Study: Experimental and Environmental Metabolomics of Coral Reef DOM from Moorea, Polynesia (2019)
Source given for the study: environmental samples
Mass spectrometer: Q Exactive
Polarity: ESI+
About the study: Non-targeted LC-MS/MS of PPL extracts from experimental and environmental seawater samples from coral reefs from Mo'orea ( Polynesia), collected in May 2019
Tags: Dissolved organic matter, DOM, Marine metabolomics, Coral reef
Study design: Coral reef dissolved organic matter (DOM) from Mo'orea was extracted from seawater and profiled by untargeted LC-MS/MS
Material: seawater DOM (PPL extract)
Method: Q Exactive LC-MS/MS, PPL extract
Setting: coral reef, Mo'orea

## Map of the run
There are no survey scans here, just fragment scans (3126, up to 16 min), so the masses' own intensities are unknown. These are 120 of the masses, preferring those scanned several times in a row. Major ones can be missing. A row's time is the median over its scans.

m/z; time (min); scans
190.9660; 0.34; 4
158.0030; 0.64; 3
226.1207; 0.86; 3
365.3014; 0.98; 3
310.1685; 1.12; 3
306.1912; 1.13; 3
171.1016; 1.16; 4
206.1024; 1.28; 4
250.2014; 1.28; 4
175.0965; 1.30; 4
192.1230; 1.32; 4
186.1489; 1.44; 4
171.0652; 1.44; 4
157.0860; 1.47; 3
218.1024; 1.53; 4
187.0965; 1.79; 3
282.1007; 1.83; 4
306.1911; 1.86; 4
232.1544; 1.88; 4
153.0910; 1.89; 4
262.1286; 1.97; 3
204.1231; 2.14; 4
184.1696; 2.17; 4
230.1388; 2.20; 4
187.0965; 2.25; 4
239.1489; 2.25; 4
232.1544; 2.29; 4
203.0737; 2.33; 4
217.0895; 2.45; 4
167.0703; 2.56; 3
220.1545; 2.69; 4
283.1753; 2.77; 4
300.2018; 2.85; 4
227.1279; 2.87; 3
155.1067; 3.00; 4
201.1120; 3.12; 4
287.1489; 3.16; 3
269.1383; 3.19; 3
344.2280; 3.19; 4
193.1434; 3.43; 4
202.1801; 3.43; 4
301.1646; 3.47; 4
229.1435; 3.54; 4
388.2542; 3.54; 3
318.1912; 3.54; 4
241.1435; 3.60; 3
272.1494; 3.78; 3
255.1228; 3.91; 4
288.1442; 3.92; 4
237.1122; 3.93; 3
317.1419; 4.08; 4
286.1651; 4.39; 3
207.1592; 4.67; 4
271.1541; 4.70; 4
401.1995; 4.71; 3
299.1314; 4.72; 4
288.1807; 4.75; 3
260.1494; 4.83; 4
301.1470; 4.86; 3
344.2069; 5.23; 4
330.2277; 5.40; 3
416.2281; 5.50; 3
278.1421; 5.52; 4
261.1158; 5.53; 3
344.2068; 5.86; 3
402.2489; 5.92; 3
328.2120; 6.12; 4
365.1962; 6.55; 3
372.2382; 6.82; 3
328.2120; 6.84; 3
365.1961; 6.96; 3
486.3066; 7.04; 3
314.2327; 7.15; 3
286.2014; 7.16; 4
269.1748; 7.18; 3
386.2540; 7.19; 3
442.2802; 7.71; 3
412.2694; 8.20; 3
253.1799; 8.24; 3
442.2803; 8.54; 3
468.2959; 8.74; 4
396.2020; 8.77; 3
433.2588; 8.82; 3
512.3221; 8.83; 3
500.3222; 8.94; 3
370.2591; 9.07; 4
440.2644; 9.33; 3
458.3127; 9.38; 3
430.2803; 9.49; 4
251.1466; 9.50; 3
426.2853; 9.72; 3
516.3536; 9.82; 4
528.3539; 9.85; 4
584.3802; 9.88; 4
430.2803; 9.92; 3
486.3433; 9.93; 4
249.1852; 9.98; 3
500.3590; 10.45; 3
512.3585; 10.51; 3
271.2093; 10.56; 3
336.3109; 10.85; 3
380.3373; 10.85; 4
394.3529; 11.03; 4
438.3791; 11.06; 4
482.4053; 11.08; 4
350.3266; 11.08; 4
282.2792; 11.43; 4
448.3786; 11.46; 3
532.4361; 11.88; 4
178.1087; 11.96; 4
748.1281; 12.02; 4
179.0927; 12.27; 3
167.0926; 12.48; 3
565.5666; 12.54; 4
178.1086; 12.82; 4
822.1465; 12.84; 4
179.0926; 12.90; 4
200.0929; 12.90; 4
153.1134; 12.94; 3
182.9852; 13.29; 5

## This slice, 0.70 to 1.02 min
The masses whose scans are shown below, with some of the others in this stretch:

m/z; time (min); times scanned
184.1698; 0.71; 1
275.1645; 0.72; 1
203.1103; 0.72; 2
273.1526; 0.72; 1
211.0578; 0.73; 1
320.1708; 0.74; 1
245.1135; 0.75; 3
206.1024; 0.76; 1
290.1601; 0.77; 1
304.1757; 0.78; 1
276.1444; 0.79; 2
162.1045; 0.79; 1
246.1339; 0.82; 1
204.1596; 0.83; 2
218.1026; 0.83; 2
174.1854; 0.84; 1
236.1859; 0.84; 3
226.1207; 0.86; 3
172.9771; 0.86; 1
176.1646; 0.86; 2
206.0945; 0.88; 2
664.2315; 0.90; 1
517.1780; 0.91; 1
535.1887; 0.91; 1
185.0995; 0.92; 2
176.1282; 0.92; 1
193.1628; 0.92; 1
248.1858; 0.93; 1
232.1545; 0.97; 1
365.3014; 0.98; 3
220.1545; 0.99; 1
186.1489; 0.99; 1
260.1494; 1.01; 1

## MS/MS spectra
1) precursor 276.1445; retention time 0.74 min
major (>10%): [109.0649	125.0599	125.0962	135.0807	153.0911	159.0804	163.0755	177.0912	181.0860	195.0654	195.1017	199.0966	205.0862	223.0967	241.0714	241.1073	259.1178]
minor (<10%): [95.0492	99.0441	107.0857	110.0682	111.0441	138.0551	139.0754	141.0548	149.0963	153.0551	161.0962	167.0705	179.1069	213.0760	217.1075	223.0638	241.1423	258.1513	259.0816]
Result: Composition C12H22NO6+; not identified further. (p = 1.00).
Fragment ions: 95.0492: C6H7O+; 99.0441: C5H7O2+; 107.0857: C8H11+; 109.0649: C7H9O+; 111.0441: C6H7O2+; 141.0548: C7H9O3+; 159.0804: C11H11O+; 161.0962: C11H13O+; 163.0755: C10H11O2+; 167.0705: C9H11O3+; 177.0912: C11H13O2+; 179.1069: C11H15O2+; 181.0860: C10H13O3+; 195.0654: C10H11O4+; 195.1017: C11H15O3+; 199.0966: C10H15O4+ (C2H7NO2 lost); 205.0862: C12H13O3+; 213.0760: C10H13O5+; 217.1075: C10H17O5+ (C2H5NO lost); 223.0967: C12H15O4+ (2 H2O + NH3 lost); 241.1073: C12H17O5+ (H2O + NH3 lost); 259.1178: C12H19O6+ (NH3 lost)

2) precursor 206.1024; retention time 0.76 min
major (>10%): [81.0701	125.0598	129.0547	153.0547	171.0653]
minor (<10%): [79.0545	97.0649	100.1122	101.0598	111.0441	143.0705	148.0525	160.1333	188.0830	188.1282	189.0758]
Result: C8H16NO5+; most likely C8H12O5 as [M+NH4]+. No structure assigned. (p = 0.97).
Fragment ions: 79.0545: C6H7+; 81.0701: C6H9+; 97.0649: C6H9O+; 101.0598: C5H9O2+; 111.0441: C6H7O2+; 129.0547: C6H9O3+ (C2H7NO2 lost); 143.0705: C7H11O3+ (CH5NO2 lost); 153.0547: C8H9O3+ (2 H2O + NH3 lost); 171.0653: C8H11O4+ (H2O + NH3 lost); 189.0758: C8H13O5+ (NH3 lost)

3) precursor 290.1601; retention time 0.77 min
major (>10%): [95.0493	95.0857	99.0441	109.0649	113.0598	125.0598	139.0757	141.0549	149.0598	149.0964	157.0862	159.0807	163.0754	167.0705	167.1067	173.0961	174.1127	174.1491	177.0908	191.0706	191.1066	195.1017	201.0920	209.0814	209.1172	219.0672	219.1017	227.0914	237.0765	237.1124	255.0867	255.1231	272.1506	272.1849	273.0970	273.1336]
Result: Composition C13H24NO6+; not identified further. (p = 1.00).
Fragment ions: 95.0493: C6H7O+; 95.0857: C7H11+; 99.0441: C5H7O2+; 109.0649: C7H9O+; 113.0598: C6H9O2+; 141.0549: C7H9O3+; 149.0598: C9H9O2+; 157.0862: C8H13O3+; 159.0807: C11H11O+; 163.0754: C10H11O2+; 173.0961: C12H13O+; 174.1127: C8H16NO3+; 174.1491: C9H20NO2+; 177.0908: C11H13O2+; 191.0706: C11H11O3+; 191.1066: C12H15O2+; 195.1017: C11H15O3+; 201.0920: C13H13O2+; 209.0814: C11H13O4+; 209.1172: C12H17O3+; 219.1017: C13H15O3+; 227.0914: C11H15O5+; 237.1124: C13H17O4+ (2 H2O + NH3 lost); 255.1231: C13H19O5+ (H2O + NH3 lost); 273.1336: C13H21O6+ (NH3 lost)

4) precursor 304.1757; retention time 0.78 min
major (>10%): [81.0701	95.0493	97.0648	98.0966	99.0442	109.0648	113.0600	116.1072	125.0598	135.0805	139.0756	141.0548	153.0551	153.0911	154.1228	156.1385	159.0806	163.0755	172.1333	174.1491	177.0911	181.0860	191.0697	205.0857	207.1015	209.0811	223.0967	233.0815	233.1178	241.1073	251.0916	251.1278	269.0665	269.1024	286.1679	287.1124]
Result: Tentative composition C14H26NO6+. (p = 0.67).
Fragment ions: 81.0701: C6H9+; 95.0493: C6H7O+; 97.0648: C6H9O+; 99.0442: C5H7O2+; 109.0648: C7H9O+; 113.0600: C6H9O2+; 141.0548: C7H9O3+; 153.0551: C8H9O3+; 154.1228: C9H16NO+; 156.1385: C9H18NO+; 159.0806: C11H11O+; 163.0755: C10H11O2+; 172.1333: C9H18NO2+; 174.1491: C9H20NO2+; 177.0911: C11H13O2+; 191.0697: C11H11O3+; 205.0857: C12H13O3+; 207.1015: C12H15O3+; 209.0811: C11H13O4+; 223.0967: C12H15O4+; 233.1178: C14H17O3+; 241.1073: C12H17O5+; 251.1278: C14H19O4+ (2 H2O + NH3 lost)

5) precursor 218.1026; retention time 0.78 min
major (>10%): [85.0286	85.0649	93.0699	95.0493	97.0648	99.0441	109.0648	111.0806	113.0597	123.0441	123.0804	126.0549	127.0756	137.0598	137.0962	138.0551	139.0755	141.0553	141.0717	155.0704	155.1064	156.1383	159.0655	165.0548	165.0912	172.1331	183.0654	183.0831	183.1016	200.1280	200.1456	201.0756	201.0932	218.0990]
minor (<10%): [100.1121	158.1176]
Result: Tentative composition C9H16NO5+. (p = 0.69).
Fragment ions: 85.0286: C4H5O2+; 85.0649: C5H9O+; 93.0699: C7H9+; 95.0493: C6H7O+; 97.0648: C6H9O+; 99.0441: C5H7O2+; 109.0648: C7H9O+; 111.0806: C7H11O+; 113.0597: C6H9O2+; 123.0441: C7H7O2+; 137.0598: C8H9O2+; 141.0553: C7H9O3+ (C2H7NO2 lost); 155.0704: C8H11O3+ (CH5NO2 lost); 159.0655: C7H11O4+ (C2H5NO lost); 165.0548: C9H9O3+ (2 H2O + NH3 lost); 183.0654: C9H11O4+ (H2O + NH3 lost); 201.0756: C9H13O5+ (NH3 lost)

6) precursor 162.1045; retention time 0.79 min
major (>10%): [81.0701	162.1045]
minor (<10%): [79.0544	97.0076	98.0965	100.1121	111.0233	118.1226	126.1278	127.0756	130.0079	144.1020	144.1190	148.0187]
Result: C8H17ClN+; most likely C8H16ClN as [M+H]+. No structure assigned. This scan alone may not settle the call. (p = 0.81).
Fragment ions: 81.0701: C6H9+; 98.0965: C6H12N+ (C2H5Cl lost); 100.1121: C6H14N+ (C2H3Cl lost); 126.1278: C8H16N+ (HCl lost); 162.1045: precursor

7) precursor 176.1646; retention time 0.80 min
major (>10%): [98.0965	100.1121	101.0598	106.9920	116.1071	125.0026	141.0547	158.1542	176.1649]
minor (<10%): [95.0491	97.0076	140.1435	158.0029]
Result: C9H22NO2+; most likely C9H21NO2 as [M+H]+. No structure assigned. (p = 0.97). Likely class: Organonitrogen compounds.
Fragment ions: 98.0965: C6H12N+; 100.1121: C6H14N+ (C3H8O2 lost); 116.1071: C6H14NO+ (C3H8O lost); 140.1435: C9H18N+ (2 H2O lost); 158.1542: C9H20NO+ (H2O lost); 176.1649: precursor
Possible structures for C9H21NO2 [M+H]+ (probability): 0.13 1-[2-hydroxypropyl(propyl)amino]propan-2-ol, CCCN(CC(C)O)CC(C)O; 0.87 none of these

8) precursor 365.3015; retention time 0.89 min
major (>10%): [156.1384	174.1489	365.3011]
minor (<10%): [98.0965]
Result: C18H41N2O5+; most likely C18H40N2O5 as [M+H]+. No structure assigned. (p = 0.99). Likely class: Organonitrogen compounds.
Fragment ions: 98.0965: C6H12N+; 156.1384: C9H18NO+; 174.1489: C9H20NO2+; 365.3011: precursor
Possible structures for C18H40N2O5 [M+H]+ (probability): 0.42 CC(O)CN(CC(C)O)CC(C)OC(C)CN(CC(C)O)CC(C)O; 0.08 CC(O)CN(CC(C)O)C(C)COCC(C)N(CC(C)O)CC(C)O (in silico); 0.50 none of these

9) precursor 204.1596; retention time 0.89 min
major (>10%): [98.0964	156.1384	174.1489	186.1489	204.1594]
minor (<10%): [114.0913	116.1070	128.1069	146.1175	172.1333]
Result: Composition C10H22NO3+; not identified further. (p = 0.99).
Fragment ions: 98.0964: C6H12N+; 114.0913: C6H12NO+ (C4H10O2 lost); 116.1070: C6H14NO+ (C4H8O2 lost); 128.1069: C7H14NO+ (C3H8O2 lost); 146.1175: C7H16NO2+ (C3H6O lost); 156.1384: C9H18NO+ (CH4O2 lost); 172.1333: C9H18NO2+ (CH4O lost); 174.1489: C9H20NO2+ (CH2O lost); 186.1489: C10H20NO2+ (H2O lost); 204.1594: precursor

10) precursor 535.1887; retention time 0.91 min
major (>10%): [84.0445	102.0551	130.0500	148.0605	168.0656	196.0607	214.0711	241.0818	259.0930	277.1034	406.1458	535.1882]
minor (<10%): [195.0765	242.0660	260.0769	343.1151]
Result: C20H31N4O13+; most likely C20H30N4O13 as [M+H]+. No structure assigned. (p = 1.00). Likely class: Carboxylic acids and derivatives.
Fragment ions: 84.0445: C4H6NO+; 102.0551: C4H8NO2+; 130.0500: C5H8NO3+; 148.0605: C5H10NO4+; 168.0656: C8H10NO3+; 195.0765: C9H11N2O3+; 196.0607: C9H10NO4+; 214.0711: C9H12NO5+; 241.0818: C10H13N2O5+; 242.0660: C10H12NO6+; 259.0930: C10H15N2O6+; 260.0769: C10H14NO7+; 277.1034: C10H17N2O7+; 343.1151: C14H19N2O8+; 406.1458: C15H24N3O10+; 535.1882: precursor
Possible structures for C20H30N4O13 [M+H]+ (probability): 0.15 NC(CCC(=O)NC(CCC(=O)NC(CCC(=O)NC(CCC(=O)O)C(=O)O)C(=O)O)C(=O)O)C(=O)O (in silico); 0.14 NC(CCC(=O)NC(CCC(=O)NC(CCC(=O)O)C(=O)NC(CCC(=O)O)C(=O)O)C(=O)O)C(=O)O; 0.10 NC(CCC(=O)NC(CCC(=O)O)C(=O)NC(CCC(=O)NC(CCC(=O)O)C(=O)O)C(=O)O)C(=O)O; 0.61 none of these

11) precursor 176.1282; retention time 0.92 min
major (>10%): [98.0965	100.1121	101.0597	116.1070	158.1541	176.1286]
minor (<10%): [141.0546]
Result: C8H18NO3+; most likely C8H17NO3 as [M+H]+. No structure assigned. (p = 0.88). Likely class: Carboxylic acids and derivatives.
Fragment ions: 98.0965: C6H12N+ (C2H6O3 lost); 100.1121: C6H14N+ (C2H4O3 lost); 101.0597: C5H9O2+ (C3H9NO lost); 116.1070: C6H14NO+ (C2H4O2 lost); 176.1286: precursor

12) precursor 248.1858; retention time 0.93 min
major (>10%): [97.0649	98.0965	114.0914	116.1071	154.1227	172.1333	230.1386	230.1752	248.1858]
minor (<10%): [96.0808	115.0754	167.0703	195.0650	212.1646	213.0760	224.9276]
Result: C12H26NO4+; most likely C12H25NO4 as [M+H]+. No structure assigned. (p = 0.97).
Fragment ions: 96.0808: C6H10N+; 97.0649: C6H9O+; 98.0965: C6H12N+; 114.0914: C6H12NO+; 115.0754: C6H11O2+; 116.1071: C6H14NO+; 154.1227: C9H16NO+; 172.1333: C9H18NO2+ (C3H8O2 lost); 212.1646: C12H22NO2+ (2 H2O lost); 230.1752: C12H24NO3+ (H2O lost); 248.1858: precursor
Possible structures for C12H25NO4 [M+H]+ (probability): 0.14 6-[bis(2-hydroxypropyl)amino]hexanoic acid, CC(O)CN(CCCCCC(=O)O)CC(C)O; 0.86 none of these

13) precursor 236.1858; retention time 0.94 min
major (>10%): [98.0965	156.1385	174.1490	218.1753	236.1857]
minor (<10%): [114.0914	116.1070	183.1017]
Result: C11H26NO4+; most likely C11H25NO4 as [M+H]+. No structure assigned. (p = 0.99).
Fragment ions: 98.0965: C6H12N+; 114.0914: C6H12NO+; 116.1070: C6H14NO+; 156.1385: C9H18NO+; 174.1490: C9H20NO2+ (C2H6O2 lost); 218.1753: C11H24NO3+ (H2O lost); 236.1857: precursor
Possible structures for C11H25NO4 [M+H]+ (probability): 0.38 CC(O)CN(CC(C)O)CC(C)OCCO; 0.62 none of these

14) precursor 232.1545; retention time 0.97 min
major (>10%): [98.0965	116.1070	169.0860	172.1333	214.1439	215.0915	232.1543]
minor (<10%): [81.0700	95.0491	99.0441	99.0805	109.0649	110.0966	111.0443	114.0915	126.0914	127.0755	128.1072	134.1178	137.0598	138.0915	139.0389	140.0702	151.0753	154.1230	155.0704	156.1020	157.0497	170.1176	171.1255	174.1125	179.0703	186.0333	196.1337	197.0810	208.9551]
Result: Composition C11H22NO4+; not identified further. (p = 0.99).
Fragment ions: 81.0700: C6H9+; 95.0491: C6H7O+; 98.0965: C6H12N+; 99.0441: C5H7O2+; 99.0805: C6H11O+; 109.0649: C7H9O+; 110.0966: C7H12N+; 111.0443: C6H7O2+; 114.0915: C6H12NO+; 116.1070: C6H14NO+; 126.0914: C7H12NO+; 128.1072: C7H14NO+; 134.1178: C6H16NO2+ (C5H6O2 lost); 137.0598: C8H9O2+; 138.0915: C8H12NO+; 151.0753: C9H11O2+; 154.1230: C9H16NO+ (C2H6O3 lost); 155.0704: C8H11O3+; 156.1020: C8H14NO2+ (C3H8O2 lost); 169.0860: C9H13O3+; 170.1176: C9H16NO2+ (C2H6O2 lost); 172.1333: C9H18NO2+ (C2H4O2 lost); 174.1125: C8H16NO3+ (C3H6O lost); 196.1337: C11H18NO2+ (2 H2O lost); 214.1439: C11H20NO3+ (H2O lost); 232.1543: precursor

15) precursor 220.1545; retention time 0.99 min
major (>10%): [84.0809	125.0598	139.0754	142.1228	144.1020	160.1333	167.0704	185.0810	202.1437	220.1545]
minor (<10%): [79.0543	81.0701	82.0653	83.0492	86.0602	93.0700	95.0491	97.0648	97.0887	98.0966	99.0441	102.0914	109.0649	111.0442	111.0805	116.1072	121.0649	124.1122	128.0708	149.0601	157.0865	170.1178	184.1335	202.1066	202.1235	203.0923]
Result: Composition C10H22NO4+; not identified further. (p = 1.00).
Fragment ions: 79.0543: C6H7+; 81.0701: C6H9+; 82.0653: C5H8N+; 83.0492: C5H7O+; 84.0809: C5H10N+; 86.0602: C4H8NO+; 93.0700: C7H9+; 95.0491: C6H7O+; 97.0648: C6H9O+; 98.0966: C6H12N+; 99.0441: C5H7O2+; 102.0914: C5H12NO+; 109.0649: C7H9O+; 111.0442: C6H7O2+; 111.0805: C7H11O+; 116.1072: C6H14NO+; 121.0649: C8H9O+; 124.1122: C8H14N+; 142.1228: C8H16NO+ (C2H6O3 lost); 144.1020: C7H14NO2+ (C3H8O2 lost); 157.0865: C8H13O3+; 160.1333: C8H18NO2+ (C2H4O2 lost); 170.1178: C9H16NO2+; 184.1335: C10H18NO2+ (2 H2O lost); 202.1437: C10H20NO3+ (H2O lost); 220.1545: precursor

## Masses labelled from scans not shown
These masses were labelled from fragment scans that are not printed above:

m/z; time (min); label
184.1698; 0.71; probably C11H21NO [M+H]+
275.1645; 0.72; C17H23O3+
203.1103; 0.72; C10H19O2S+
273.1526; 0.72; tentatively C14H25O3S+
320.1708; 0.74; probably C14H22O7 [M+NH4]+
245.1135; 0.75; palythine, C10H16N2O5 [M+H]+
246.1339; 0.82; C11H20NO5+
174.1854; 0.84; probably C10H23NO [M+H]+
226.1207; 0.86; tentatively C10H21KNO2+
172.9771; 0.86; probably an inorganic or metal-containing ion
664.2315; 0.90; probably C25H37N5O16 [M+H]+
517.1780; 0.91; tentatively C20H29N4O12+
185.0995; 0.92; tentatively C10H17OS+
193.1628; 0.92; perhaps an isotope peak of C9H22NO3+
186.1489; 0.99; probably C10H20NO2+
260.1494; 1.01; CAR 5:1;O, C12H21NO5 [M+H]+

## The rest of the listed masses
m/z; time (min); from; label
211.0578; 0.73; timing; probably [M+Na]+ of the molecule that gives 206.1024 (C8H12O5)
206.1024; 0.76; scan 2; probably C8H12O5 [M+NH4]+
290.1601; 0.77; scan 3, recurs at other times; C13H24NO6+ (perhaps background, or a peak's tail)
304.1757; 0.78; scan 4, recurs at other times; tentatively C14H26NO6+ (perhaps background, or a peak's tail)
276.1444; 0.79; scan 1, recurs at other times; C12H22NO6+ (perhaps background, or a peak's tail)
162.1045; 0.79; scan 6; probably C8H16ClN [M+H]+
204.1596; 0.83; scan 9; C10H22NO3+
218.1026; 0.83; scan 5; tentatively C9H16NO5+
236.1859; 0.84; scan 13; probably C11H25NO4 [M+H]+
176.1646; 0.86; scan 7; probably C9H21NO2 [M+H]+
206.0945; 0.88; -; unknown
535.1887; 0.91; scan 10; probably C20H30N4O13 [M+H]+
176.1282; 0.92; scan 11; probably C8H17NO3 [M+H]+
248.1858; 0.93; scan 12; probably C12H25NO4 [M+H]+
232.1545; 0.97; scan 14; C11H22NO4+
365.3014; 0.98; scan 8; probably C18H40N2O5 [M+H]+
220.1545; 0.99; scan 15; C10H22NO4+

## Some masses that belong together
- At 0.76 min, 2 masses probably come from one molecule, C8H12O5: 206.1024 [M+NH4]+ and 211.0578 [M+Na]+.